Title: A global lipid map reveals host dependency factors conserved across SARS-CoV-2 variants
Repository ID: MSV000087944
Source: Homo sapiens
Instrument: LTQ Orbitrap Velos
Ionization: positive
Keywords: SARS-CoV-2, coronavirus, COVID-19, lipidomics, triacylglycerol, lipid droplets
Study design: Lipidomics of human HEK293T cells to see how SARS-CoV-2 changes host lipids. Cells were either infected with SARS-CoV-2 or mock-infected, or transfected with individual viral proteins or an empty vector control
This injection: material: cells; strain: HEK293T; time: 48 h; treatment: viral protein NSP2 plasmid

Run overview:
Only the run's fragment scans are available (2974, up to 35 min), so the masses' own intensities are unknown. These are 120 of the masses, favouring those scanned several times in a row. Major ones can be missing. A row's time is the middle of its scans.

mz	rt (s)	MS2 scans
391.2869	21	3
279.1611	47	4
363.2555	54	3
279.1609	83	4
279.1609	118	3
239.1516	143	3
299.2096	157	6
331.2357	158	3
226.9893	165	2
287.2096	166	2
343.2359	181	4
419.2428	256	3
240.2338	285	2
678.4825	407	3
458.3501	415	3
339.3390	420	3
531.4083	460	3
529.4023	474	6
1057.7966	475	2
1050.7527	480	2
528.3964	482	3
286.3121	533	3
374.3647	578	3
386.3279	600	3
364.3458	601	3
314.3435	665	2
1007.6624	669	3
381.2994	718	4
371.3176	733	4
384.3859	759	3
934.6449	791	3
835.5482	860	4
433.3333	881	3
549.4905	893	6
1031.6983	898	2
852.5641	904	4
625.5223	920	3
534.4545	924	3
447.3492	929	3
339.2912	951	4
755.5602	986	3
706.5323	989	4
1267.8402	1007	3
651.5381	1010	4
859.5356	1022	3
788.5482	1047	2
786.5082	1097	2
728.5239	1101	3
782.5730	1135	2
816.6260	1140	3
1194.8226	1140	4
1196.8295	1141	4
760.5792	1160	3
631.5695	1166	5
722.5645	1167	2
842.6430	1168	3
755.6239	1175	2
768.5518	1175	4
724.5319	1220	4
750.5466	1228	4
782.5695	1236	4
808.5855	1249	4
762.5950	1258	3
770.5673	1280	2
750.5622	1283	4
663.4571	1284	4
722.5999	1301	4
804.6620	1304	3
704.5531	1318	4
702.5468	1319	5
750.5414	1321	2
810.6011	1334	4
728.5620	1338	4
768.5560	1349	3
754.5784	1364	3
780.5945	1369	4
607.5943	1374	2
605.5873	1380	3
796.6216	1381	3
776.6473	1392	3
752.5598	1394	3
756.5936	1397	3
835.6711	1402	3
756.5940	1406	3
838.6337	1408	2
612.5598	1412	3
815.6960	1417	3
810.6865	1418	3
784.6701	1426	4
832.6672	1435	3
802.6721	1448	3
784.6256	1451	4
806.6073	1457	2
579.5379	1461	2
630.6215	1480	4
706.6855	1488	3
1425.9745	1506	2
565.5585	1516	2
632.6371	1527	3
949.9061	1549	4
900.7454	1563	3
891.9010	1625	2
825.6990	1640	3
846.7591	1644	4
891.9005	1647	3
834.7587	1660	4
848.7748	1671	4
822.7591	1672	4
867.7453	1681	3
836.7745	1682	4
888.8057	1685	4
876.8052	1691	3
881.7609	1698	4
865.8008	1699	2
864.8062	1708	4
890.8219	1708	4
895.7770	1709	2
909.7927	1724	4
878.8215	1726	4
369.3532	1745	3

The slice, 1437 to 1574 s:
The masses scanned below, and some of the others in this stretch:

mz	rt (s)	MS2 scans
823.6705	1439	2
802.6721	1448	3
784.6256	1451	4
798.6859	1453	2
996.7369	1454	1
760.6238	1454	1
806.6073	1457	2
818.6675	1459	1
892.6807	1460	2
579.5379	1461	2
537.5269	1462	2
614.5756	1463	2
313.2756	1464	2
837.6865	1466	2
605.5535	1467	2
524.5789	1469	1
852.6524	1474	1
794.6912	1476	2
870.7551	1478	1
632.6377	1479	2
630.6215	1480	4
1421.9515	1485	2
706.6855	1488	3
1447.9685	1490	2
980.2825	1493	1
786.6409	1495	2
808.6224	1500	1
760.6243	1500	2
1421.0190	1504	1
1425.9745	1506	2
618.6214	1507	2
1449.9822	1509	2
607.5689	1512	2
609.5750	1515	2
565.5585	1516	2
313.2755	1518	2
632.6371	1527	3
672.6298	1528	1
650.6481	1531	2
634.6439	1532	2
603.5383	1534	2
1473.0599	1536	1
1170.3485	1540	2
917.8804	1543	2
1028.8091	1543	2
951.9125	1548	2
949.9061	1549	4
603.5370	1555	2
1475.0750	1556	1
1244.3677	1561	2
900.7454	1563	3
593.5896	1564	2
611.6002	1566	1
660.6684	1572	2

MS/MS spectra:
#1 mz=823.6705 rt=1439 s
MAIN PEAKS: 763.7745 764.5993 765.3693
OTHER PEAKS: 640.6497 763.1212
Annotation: [M+Na]+ of SM 41:1;O2, C46H93N2O6P.
Peak formulas, by exact mass: m/z 764.5993 C43H84NNaO6P+ loss of C3H9N

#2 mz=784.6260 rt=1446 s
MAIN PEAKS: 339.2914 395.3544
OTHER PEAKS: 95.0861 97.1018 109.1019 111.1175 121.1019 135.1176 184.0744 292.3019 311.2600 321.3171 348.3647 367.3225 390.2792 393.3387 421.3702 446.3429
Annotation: [M+H]+ of PE O-40:3, C45H86NO7P.
Peak formulas, by exact mass: m/z 95.0861 C7H11+ | m/z 97.1018 C7H13+ | m/z 109.1019 C8H13+ | m/z 135.1176 C10H15+ | m/z 184.0744 C5H15NO4P+ | m/z 292.3019 C20H38N+ | m/z 311.2600 C19H35O3+ | m/z 321.3171 C22H41O+ | m/z 339.2914 C21H39O3+ | m/z 348.3647 C24H46N+ | m/z 367.3225 C23H43O3+ | m/z 390.2792 C20H41NO4P+ | m/z 393.3387 C25H45O3+ | m/z 395.3544 C25H47O3+ | m/z 421.3702 C27H49O3+ | m/z 446.3429 C24H49NO4P+

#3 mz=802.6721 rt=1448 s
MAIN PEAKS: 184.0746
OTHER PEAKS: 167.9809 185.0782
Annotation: Level 3: PC O-38:1 | C46H92NO7P | [M+H]+. Sum composition; the individual chains are not resolved.
Peak formulas, by exact mass: m/z 184.0746 C5H15NO4P+

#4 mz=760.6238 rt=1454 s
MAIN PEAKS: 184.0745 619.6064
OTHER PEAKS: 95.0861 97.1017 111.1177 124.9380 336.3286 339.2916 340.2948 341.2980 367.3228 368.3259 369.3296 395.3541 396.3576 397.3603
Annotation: The ion is C43H87NO7P+. Class: Glycerophospholipids.
Peak formulas, by exact mass: m/z 184.0745 C5H15NO4P+ | m/z 339.2916 C21H39O3+ | m/z 367.3228 C23H43O3+ | m/z 395.3541 C25H47O3+ | m/z 619.6064 C41H79O3+

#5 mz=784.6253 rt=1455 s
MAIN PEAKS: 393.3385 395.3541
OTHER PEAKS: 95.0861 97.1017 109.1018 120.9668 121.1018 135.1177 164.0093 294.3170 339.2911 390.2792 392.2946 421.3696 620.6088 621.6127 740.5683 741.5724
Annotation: C45H87NO7P+; most likely C45H86NO7P as [M+H]+. No structure assigned. Class: Glycerophospholipids.
Peak formulas, by exact mass: m/z 95.0861 C7H11+ | m/z 294.3170 C20H40N+ | m/z 339.2911 C21H39O3+ | m/z 392.2946 C20H43NO4P+ | m/z 393.3385 C25H45O3+ | m/z 395.3541 C25H47O3+ | m/z 421.3696 C27H49O3+

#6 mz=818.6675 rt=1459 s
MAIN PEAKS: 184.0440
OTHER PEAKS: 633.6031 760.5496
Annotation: Tentative composition C46H93NO8P+. A better scan would help confirm this.

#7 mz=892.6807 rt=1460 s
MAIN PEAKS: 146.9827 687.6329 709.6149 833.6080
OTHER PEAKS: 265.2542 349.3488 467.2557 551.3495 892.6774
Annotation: C50H96NNaO8P+; most likely C50H96NO8P as [M+Na]+. No structure assigned.
Peak formulas, by exact mass: m/z 146.9827 C2H5NaO4P+ | m/z 467.2557 C23H41NaO6P+ | m/z 687.6329 C45H83O4+ | m/z 833.6080 C47H87NaO8P+ loss of C3H9N | m/z 892.6774 C50H96NNaO8P+ (precursor)

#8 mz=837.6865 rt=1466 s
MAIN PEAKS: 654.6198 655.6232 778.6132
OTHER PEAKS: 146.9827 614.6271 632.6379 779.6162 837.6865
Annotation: C47H95N2NaO6P+; most likely C47H95N2O6P as [M+Na]+. No structure assigned. Class: Sphingolipids.
Peak formulas, by exact mass: m/z 146.9827 C2H5NaO4P+ | m/z 778.6132 C44H86NNaO6P+ loss of C3H9N | m/z 837.6865 C47H95N2NaO6P+ (precursor)

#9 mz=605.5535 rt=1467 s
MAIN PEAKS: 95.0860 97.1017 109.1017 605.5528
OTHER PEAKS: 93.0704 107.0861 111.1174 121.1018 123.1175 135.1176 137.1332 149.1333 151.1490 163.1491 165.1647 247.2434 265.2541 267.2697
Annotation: C39H73O4+; most likely C39H74O5 as [M+H-H2O]+. No structure assigned. Class: Glycerolipids.
Peak formulas, by exact mass: m/z 93.0704 C7H9+ | m/z 95.0860 C7H11+ | m/z 97.1017 C7H13+ | m/z 107.0861 C8H11+ | m/z 109.1017 C8H13+ | m/z 111.1174 C8H15+ | m/z 121.1018 C9H13+ | m/z 123.1175 C9H15+ | m/z 135.1176 C10H15+ | m/z 137.1332 C10H17+ | m/z 149.1333 C11H17+ | m/z 151.1490 C11H19+ | m/z 163.1491 C12H19+ | m/z 165.1647 C12H21+ | m/z 247.2434 C18H31+ | m/z 265.2541 C18H33O+ | m/z 267.2697 C18H35O+ | m/z 605.5528 C39H73O4+ (precursor)

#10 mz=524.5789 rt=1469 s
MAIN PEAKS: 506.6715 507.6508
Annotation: Tentative composition C35H74NO+. A better scan would help confirm this.

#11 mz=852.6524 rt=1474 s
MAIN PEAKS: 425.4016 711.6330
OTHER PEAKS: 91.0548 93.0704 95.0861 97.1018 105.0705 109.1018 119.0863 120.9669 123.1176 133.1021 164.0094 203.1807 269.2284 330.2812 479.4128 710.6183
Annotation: Lipid: PE 44:4 (C49H90NO8P, [M+H]+).
Peak formulas, by exact mass: m/z 91.0548 C7H7+ | m/z 93.0704 C7H9+ | m/z 95.0861 C7H11+ | m/z 97.1018 C7H13+ | m/z 105.0705 C8H9+ | m/z 109.1018 C8H13+ | m/z 119.0863 C9H11+ | m/z 123.1176 C9H15+ | m/z 133.1021 C10H13+ | m/z 203.1807 C15H23+ | m/z 269.2284 C20H29+ | m/z 330.2812 C22H36NO+ | m/z 425.4016 C27H53O3+ | m/z 479.4128 C30H55O4+ | m/z 711.6330 C47H83O4+

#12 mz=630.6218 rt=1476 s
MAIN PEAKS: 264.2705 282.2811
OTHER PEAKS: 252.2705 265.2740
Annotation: The fragments point to ceramide: Cer 18:1;O2/24:1, C42H81NO3, [M+H-H2O]+.
Peak formulas, by exact mass: m/z 252.2705 C17H34N+ | m/z 264.2705 C18H34N+ | m/z 282.2811 C18H36NO+

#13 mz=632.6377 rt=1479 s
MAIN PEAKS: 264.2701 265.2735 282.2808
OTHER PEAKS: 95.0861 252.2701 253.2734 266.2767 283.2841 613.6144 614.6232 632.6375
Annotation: [M+H-H2O]+ of Cer 18:1;O2/24:0, C42H83NO3 (rule-based lipid annotation).
Peak formulas, by exact mass: m/z 252.2701 C17H34N+ | m/z 264.2701 C18H34N+ | m/z 282.2808 C18H36NO+ | m/z 632.6375 C42H82NO2+ (precursor)

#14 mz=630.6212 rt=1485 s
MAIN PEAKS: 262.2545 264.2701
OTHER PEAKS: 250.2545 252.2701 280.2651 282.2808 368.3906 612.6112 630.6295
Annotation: Cer 42:2;O2, C42H81NO3, [M+H-H2O]+; ceramide by its class-specific fragments.
Peak formulas, by exact mass: m/z 250.2545 C17H32N+ | m/z 252.2701 C17H34N+ | m/z 262.2545 C18H32N+ | m/z 264.2701 C18H34N+ | m/z 280.2651 C18H34NO+ | m/z 282.2808 C18H36NO+

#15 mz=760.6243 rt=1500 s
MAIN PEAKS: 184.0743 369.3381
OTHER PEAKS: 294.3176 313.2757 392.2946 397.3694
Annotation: Lipid: PC O-35:1 (C43H86NO7P, [M+H]+). Only the total of carbons and double bonds is known.
Peak formulas, by exact mass: m/z 184.0743 C5H15NO4P+ | m/z 313.2757 C19H37O3+ | m/z 369.3381 C23H45O3+ | m/z 392.2946 C20H43NO4P+ | m/z 397.3694 C25H49O3+

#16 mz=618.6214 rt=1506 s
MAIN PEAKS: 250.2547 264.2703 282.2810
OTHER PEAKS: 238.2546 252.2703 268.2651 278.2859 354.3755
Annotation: Cer 41:1;O2, C41H81NO3, [M+H-H2O]+; ceramide by its class-specific fragments. Only the total of carbons and double bonds is known.
Peak formulas, by exact mass: m/z 238.2546 C16H32N+ | m/z 250.2547 C17H32N+ | m/z 252.2703 C17H34N+ | m/z 264.2703 C18H34N+ | m/z 268.2651 C17H34NO+ | m/z 282.2810 C18H36NO+

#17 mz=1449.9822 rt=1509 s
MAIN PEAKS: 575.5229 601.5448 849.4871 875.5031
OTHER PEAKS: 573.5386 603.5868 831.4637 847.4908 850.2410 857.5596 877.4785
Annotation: Tentative composition C79H144NaO17P2+. This ion alone may not settle the call. Much of the strong signal is not assigned to this ion.

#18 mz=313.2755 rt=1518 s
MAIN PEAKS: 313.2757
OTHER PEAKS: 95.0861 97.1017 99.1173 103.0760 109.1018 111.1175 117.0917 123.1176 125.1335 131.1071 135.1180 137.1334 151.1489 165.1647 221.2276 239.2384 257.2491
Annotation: The ion is C19H37O3+. Class: Glycerolipids.
Peak formulas, by exact mass: m/z 95.0861 C7H11+ | m/z 97.1017 C7H13+ | m/z 99.1173 C7H15+ | m/z 103.0760 C5H11O2+ | m/z 109.1018 C8H13+ | m/z 111.1175 C8H15+ | m/z 117.0917 C6H13O2+ | m/z 123.1176 C9H15+ | m/z 125.1335 C9H17+ | m/z 131.1071 C7H15O2+ | m/z 135.1180 C10H15+ | m/z 137.1334 C10H17+ | m/z 151.1489 C11H19+ | m/z 165.1647 C12H21+ | m/z 221.2276 C16H29+ loss of C3H8O3 | m/z 239.2384 C16H31O+ loss of C3H6O2 | m/z 257.2491 C16H33O2+ loss of C3H4O | m/z 313.2757 C19H37O3+ (precursor)

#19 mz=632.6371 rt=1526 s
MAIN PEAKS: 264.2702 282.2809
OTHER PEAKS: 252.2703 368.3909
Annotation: The ion is C42H82NO2+. Class: Sphingolipids.
Peak formulas, by exact mass: m/z 252.2703 C17H34N+ | m/z 264.2702 C18H34N+ | m/z 282.2809 C18H36NO+

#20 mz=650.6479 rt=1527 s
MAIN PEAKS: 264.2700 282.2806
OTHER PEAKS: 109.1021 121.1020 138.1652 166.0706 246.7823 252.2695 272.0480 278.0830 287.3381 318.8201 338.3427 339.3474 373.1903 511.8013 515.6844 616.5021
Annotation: Fragments are those of a ceramide. Mass fits Cer 18:1;O2/24:0, C42H83NO3, as [M+H]+.
Peak formulas, by exact mass: m/z 252.2695 C17H34N+ | m/z 264.2700 C18H34N+ | m/z 282.2806 C18H36NO+ | m/z 338.3427 C22H44NO+

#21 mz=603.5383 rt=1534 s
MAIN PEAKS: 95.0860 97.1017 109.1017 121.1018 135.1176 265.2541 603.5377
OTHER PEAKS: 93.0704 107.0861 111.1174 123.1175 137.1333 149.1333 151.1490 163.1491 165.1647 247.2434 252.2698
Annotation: The ion is C39H71O4+. Class: Glycerolipids.
Peak formulas, by exact mass: m/z 93.0704 C7H9+ | m/z 95.0860 C7H11+ | m/z 97.1017 C7H13+ | m/z 107.0861 C8H11+ | m/z 109.1017 C8H13+ | m/z 111.1174 C8H15+ | m/z 121.1018 C9H13+ | m/z 123.1175 C9H15+ | m/z 135.1176 C10H15+ | m/z 137.1333 C10H17+ | m/z 149.1333 C11H17+ | m/z 151.1490 C11H19+ | m/z 163.1491 C12H19+ | m/z 165.1647 C12H21+ | m/z 247.2434 C18H31+ | m/z 265.2541 C18H33O+ | m/z 603.5377 C39H71O4+ (precursor)

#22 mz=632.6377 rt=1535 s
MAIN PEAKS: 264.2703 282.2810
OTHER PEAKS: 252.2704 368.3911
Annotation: Cer 18:1;O2/24:0, C42H83NO3, [M+H-H2O]+; ceramide by its class-specific fragments.
Peak formulas, by exact mass: m/z 252.2704 C17H34N+ | m/z 264.2703 C18H34N+ | m/z 282.2810 C18H36NO+

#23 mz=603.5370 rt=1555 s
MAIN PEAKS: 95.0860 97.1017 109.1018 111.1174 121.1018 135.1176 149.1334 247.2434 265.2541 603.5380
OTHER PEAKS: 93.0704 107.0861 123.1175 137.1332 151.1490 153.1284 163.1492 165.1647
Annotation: The ion is C39H71O4+. Class: Glycerolipids.
Peak formulas, by exact mass: m/z 93.0704 C7H9+ | m/z 95.0860 C7H11+ | m/z 97.1017 C7H13+ | m/z 107.0861 C8H11+ | m/z 109.1018 C8H13+ | m/z 111.1174 C8H15+ | m/z 121.1018 C9H13+ | m/z 123.1175 C9H15+ | m/z 135.1176 C10H15+ | m/z 137.1332 C10H17+ | m/z 149.1334 C11H17+ | m/z 151.1490 C11H19+ | m/z 153.1284 C10H17O+ | m/z 163.1492 C12H19+ | m/z 165.1647 C12H21+ | m/z 247.2434 C18H31+ | m/z 265.2541 C18H33O+ | m/z 603.5380 C39H71O4+ (precursor)

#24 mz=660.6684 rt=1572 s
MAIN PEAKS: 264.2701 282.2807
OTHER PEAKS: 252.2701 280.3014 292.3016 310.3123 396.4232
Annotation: The fragments point to ceramide: Cer 18:1;O2/26:0, C44H87NO3, [M+H-H2O]+.
Peak formulas, by exact mass: m/z 252.2701 C17H34N+ | m/z 264.2701 C18H34N+ | m/z 282.2807 C18H36NO+ | m/z 292.3016 C20H38N+

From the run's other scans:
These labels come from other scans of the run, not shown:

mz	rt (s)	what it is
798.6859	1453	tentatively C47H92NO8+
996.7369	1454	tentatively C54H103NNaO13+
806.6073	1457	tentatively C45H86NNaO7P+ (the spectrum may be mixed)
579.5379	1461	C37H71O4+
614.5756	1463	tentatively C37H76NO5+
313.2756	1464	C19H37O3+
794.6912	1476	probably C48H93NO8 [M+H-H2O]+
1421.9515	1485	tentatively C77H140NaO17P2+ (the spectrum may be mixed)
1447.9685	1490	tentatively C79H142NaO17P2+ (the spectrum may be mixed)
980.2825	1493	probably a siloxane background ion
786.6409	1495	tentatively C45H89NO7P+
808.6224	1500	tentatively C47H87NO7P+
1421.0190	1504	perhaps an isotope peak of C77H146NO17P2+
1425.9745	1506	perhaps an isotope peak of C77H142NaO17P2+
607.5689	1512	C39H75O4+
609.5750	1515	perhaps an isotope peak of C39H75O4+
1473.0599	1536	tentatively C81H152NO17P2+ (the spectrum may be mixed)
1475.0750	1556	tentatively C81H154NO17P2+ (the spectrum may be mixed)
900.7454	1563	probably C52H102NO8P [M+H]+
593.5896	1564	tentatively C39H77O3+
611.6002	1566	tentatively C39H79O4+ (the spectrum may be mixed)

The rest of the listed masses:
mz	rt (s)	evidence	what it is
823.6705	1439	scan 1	SM 41:1;O2, C46H93N2O6P [M+Na]+
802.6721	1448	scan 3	PC O-38:1, C46H92NO7P [M+H]+
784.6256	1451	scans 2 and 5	PE O-40:3, C45H86NO7P [M+H]+
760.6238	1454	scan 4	C43H87NO7P+
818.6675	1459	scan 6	tentatively C46H93NO8P+
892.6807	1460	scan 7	probably C50H96NO8P [M+Na]+
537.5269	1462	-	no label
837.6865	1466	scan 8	probably C47H95N2O6P [M+Na]+
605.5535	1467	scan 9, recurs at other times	probably C39H74O5 [M+H-H2O]+ (perhaps background, or a peak's tail)
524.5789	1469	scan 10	tentatively C35H74NO+
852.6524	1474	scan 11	PE 44:4, C49H90NO8P [M+H]+
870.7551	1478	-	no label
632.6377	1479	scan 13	Cer 18:1;O2/24:0, C42H83NO3 [M+H-H2O]+
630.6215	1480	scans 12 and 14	Cer 18:1;O2/24:1, C42H81NO3 [M+H-H2O]+
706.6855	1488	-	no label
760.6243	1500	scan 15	PC O-35:1, C43H86NO7P [M+H]+
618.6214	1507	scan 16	Cer 41:1;O2, C41H81NO3 [M+H-H2O]+
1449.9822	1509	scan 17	tentatively C79H144NaO17P2+ (the spectrum may be mixed)
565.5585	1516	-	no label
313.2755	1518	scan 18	C19H37O3+
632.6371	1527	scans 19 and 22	Cer 18:1;O2/24:0, C42H83NO3 [M+H-H2O]+
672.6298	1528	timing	probably [M+Na]+ of the molecule that gives 650.6481 (Cer 18:1;O2/24:0)
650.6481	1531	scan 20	Cer 18:1;O2/24:0, C42H83NO3 [M+H]+
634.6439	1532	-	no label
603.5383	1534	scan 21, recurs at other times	C39H71O4+ (perhaps background, or a peak's tail)
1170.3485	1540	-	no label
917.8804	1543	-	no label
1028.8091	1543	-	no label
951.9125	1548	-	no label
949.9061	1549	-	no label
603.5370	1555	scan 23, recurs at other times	C39H71O4+ (perhaps background, or a peak's tail)
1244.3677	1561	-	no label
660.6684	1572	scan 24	Cer 18:1;O2/26:0, C44H87NO3 [M+H-H2O]+

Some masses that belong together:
- At 1531 s, 2 masses probably come from one molecule, Cer 18:1;O2/24:0 (C42H83NO3): 650.6481 [M+H]+ and 672.6298 [M+Na]+.